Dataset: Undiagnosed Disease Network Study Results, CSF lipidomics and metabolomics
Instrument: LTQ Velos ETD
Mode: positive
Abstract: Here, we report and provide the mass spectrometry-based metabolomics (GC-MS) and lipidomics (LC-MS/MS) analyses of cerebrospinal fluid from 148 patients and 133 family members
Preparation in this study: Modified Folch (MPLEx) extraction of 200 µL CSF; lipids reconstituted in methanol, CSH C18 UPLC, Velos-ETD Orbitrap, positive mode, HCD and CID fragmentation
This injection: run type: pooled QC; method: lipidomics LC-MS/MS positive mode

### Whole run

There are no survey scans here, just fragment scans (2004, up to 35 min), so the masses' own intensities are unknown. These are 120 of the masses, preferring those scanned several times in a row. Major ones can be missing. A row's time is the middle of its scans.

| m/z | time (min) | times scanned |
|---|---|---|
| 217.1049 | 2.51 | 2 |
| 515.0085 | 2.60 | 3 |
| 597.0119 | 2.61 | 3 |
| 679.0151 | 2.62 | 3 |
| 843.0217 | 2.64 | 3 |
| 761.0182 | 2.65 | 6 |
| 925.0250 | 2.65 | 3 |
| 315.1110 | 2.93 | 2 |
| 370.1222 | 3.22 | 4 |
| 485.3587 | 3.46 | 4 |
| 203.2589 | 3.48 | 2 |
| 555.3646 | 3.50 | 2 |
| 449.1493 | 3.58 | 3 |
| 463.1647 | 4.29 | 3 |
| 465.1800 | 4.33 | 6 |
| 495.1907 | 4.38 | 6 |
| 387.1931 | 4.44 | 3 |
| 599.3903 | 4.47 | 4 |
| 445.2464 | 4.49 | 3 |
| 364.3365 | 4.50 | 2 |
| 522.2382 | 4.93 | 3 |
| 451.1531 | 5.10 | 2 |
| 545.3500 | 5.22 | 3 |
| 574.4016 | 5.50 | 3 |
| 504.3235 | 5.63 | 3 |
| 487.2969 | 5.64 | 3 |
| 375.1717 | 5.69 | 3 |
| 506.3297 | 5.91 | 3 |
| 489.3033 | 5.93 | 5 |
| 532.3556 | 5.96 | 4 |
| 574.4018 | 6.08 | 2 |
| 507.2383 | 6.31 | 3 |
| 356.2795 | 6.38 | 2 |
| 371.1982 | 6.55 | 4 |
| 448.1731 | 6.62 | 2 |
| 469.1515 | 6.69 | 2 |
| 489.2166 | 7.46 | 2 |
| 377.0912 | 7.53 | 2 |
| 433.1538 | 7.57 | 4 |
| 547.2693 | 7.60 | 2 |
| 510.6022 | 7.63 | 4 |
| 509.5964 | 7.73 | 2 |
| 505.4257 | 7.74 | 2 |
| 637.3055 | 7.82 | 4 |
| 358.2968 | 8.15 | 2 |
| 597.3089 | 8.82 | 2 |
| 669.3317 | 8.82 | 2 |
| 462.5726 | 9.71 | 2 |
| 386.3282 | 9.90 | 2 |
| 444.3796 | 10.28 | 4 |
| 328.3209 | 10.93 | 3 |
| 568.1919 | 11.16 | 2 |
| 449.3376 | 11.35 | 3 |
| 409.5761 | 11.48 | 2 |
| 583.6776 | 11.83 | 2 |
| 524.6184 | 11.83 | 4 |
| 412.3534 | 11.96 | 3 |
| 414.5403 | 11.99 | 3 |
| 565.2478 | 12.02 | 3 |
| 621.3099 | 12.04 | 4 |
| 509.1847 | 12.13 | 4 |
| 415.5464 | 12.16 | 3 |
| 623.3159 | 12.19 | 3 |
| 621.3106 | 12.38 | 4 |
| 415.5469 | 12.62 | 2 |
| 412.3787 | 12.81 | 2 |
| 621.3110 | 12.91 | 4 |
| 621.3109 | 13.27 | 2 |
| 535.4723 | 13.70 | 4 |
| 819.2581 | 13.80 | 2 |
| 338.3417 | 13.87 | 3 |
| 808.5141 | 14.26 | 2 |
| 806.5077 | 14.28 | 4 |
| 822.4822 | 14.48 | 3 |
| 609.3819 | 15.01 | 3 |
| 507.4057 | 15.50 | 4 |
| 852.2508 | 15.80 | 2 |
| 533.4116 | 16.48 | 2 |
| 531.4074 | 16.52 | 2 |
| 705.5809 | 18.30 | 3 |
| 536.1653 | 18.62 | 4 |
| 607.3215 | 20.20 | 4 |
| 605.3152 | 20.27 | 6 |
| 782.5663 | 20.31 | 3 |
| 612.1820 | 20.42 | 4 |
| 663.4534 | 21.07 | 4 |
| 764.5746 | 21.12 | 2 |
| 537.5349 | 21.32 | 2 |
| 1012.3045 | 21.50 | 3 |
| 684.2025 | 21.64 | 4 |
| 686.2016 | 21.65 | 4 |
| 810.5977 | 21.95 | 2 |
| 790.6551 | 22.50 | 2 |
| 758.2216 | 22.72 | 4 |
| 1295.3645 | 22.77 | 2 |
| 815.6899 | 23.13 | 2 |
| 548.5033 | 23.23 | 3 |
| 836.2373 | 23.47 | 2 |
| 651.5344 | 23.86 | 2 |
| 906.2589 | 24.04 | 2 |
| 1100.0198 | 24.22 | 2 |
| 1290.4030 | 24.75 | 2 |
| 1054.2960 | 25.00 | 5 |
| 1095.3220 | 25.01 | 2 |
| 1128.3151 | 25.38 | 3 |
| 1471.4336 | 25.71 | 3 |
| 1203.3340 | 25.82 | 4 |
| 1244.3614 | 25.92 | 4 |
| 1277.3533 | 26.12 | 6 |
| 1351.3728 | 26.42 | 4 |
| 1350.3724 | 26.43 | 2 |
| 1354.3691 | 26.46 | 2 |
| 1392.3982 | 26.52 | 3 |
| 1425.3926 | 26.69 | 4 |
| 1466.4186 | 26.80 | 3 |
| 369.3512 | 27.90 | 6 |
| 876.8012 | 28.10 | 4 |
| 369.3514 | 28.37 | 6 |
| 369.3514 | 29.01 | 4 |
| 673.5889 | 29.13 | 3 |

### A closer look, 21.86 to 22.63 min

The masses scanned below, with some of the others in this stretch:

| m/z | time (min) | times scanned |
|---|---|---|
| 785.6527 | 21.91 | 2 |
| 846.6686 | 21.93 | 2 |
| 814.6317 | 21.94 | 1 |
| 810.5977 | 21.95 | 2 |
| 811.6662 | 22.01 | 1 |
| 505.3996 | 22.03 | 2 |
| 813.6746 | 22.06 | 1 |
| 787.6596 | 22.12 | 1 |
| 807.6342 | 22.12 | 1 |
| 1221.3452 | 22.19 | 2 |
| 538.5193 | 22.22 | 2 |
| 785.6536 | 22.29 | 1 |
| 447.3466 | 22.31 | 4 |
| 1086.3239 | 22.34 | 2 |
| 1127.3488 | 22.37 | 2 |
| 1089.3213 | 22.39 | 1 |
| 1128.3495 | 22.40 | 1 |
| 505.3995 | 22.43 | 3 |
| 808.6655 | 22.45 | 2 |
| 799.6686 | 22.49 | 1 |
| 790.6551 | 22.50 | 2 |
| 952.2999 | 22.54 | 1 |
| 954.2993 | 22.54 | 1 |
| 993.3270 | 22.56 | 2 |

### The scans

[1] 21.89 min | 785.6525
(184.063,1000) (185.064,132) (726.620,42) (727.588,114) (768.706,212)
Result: Ion formula probably C45H90N2O6P+. A better scan would help confirm this.
Peaks:
  184.063 = C11H8N2O+•

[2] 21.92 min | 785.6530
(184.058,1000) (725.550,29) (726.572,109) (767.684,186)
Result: The ion is C45H90N2O6P+. A better scan would help confirm this. Much of the strong signal is not assigned to this ion.

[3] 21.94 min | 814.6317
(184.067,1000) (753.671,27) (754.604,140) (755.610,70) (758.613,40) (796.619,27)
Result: The ion is C46H89NO8P+. A better scan would help confirm this. Much of the strong signal is not assigned to this ion.

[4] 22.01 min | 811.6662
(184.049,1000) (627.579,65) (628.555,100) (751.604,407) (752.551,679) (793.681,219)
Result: Ion formula probably C47H92N2O6P+. A better scan would help confirm this.

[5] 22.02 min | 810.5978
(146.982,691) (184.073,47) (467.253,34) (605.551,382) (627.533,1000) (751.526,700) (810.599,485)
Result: The ion is C44H86NNaO8P+. A better scan would help confirm this.
Peaks:
  146.982 = C2H5NaO4P+
  605.551 = C39H73O4+
  627.533 = C39H72NaO4+ (C5H14NO4P lost)
  751.526 = C41H77NaO8P+ (C3H9N lost)
  810.599 = precursor

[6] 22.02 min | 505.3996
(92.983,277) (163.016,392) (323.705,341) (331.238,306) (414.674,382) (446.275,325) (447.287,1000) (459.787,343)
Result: Ion formula probably C30H53N2O4+. A better scan would help confirm this.

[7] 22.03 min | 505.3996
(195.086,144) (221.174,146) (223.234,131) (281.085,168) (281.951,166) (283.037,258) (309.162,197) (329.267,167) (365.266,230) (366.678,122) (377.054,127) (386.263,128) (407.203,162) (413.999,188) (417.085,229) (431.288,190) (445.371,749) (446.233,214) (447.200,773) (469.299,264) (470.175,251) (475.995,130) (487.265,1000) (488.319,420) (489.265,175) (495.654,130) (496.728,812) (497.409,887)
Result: Ion formula probably C30H53N2O4+. A better scan would help confirm this.

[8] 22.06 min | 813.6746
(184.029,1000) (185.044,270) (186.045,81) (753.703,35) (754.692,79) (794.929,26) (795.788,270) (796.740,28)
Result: Tentatively the lipid SM 42:3;O2 (C47H91N2O6P, [M+H]+). What was isolated is the M+2 isotope of that ion.

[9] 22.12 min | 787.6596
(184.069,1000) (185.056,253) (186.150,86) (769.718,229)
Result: Ion formula probably C45H90N2O6P+. What was isolated is the M+2 isotope of that ion.

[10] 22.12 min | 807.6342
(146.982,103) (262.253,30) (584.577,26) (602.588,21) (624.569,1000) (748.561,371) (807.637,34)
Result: Tentatively the lipid SM 40:2;O2 (C45H89N2O6P, [M+Na]+).
Peaks:
  146.982 = C2H5NaO4P+
  624.569 = C40H75NNaO2+ (C5H14NO4P lost)
  748.561 = C42H80NNaO6P+ (C3H9N lost)
  807.637 = precursor

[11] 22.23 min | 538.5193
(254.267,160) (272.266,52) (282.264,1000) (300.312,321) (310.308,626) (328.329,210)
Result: Ion formula probably C34H68NO3+. Much of the strong signal is not assigned to this ion.

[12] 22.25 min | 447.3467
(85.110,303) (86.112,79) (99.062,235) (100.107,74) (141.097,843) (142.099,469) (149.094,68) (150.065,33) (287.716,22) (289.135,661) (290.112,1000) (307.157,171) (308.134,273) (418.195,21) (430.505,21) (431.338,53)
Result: Ion formula probably C28H47O4+. A better scan would help confirm this. Much of the strong signal is not assigned to this ion.

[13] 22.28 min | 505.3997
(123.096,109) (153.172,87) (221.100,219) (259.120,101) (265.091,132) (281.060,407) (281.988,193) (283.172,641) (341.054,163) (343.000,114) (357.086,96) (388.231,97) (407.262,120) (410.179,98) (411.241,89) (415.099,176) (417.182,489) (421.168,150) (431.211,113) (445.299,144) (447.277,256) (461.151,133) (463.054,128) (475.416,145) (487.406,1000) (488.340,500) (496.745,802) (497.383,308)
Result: Ion formula probably C30H53N2O4+. A better scan would help confirm this. Much of the strong signal is not assigned to this ion.

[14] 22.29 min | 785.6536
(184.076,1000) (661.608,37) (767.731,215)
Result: Likely formula C45H89N2O6P ([M+H]+, ion C45H90N2O6P+).
Peaks:
  184.076 = C12H10NO+

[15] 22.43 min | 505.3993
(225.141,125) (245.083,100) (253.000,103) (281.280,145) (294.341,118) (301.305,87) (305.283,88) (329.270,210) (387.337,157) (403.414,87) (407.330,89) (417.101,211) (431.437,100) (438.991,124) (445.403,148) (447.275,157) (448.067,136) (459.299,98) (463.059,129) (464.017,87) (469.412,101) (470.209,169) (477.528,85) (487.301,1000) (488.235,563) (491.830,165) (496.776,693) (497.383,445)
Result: Ion formula probably C30H53N2O4+. A better scan would help confirm this.

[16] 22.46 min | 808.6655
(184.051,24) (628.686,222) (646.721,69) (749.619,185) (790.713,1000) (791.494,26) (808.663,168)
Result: Ion formula probably C48H90NO8+. A better scan would help confirm this. Much of the strong signal is not assigned to this ion.

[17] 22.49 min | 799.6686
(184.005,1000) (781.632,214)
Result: The ion is C46H92N2O6P+. A better scan would help confirm this.

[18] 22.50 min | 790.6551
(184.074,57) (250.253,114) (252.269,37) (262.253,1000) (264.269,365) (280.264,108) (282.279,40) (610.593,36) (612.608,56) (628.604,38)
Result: Tentatively the lipid HexCer 42:3;O2 (C48H89NO8, [M+H-H2O]+).
Peaks:
  250.253 = C17H32N+
  262.253 = C18H32N+
  264.269 = C18H34N+
  280.264 = C18H34NO+
  282.279 = C18H36NO+
  612.608 = C42H78NO+ (C6H10O6 lost)

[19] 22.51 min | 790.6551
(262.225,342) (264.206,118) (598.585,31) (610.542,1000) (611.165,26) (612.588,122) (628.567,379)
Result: Tentatively the lipid HexCer 42:3;O2 (C48H89NO8, [M+H-H2O]+). A better scan would help confirm this.
Peaks:
  610.542 = C37H72NO5+ (C11H16O2 lost)
  628.567 = C41H74NO3+ (C7H14O4 lost)

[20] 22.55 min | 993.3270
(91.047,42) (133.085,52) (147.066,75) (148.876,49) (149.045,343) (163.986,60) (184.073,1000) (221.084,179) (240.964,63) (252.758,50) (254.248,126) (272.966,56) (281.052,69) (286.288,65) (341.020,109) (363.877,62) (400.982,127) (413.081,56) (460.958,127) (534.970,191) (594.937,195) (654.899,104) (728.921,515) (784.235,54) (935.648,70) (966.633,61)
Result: Low-mass fragments fit 149.045 C5H9O5+, 147.066 C6H11O4+.

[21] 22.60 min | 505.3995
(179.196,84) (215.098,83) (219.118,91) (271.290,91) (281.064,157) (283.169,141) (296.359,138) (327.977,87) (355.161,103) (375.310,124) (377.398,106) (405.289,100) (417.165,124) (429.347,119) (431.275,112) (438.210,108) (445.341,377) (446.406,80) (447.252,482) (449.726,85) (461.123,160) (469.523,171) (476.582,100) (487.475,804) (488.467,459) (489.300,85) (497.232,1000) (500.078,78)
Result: Ion formula probably C30H53N2O4+. A better scan would help confirm this.

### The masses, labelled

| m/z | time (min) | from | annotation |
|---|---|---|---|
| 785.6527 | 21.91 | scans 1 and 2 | tentatively C45H90N2O6P+ |
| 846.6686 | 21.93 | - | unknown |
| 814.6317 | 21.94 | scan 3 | probably C46H89NO8P+ (the spectrum may be mixed) |
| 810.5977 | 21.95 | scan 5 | probably C44H86NNaO8P+ |
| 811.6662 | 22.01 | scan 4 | tentatively C47H92N2O6P+ |
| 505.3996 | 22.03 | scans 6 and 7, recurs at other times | tentatively C30H53N2O4+ (perhaps background, or a peak's tail) |
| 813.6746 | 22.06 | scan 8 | perhaps an isotope peak of C47H92N2O6P+ |
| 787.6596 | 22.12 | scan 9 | perhaps an isotope peak of C45H90N2O6P+ |
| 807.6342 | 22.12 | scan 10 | tentatively SM 40:2;O2, C45H89N2O6P [M+Na]+ |
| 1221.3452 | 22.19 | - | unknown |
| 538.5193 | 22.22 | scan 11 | tentatively C34H68NO3+ (the spectrum may be mixed) |
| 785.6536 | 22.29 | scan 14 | probably C45H89N2O6P [M+H]+ |
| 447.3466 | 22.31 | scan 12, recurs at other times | tentatively C28H47O4+ (the spectrum may be mixed) (perhaps background, or a peak's tail) |
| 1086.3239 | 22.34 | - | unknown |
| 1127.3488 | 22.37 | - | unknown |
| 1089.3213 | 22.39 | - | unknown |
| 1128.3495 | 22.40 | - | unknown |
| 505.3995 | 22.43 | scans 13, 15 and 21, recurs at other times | tentatively C30H53N2O4+ (the spectrum may be mixed) (perhaps background, or a peak's tail) |
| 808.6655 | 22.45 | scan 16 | tentatively C48H90NO8+ (the spectrum may be mixed) |
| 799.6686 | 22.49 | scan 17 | probably C46H92N2O6P+ |
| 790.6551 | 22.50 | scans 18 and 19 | tentatively HexCer 42:3;O2, C48H89NO8 [M+H-H2O]+ |
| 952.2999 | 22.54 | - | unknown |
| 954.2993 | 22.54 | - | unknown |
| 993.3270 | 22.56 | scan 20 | unknown |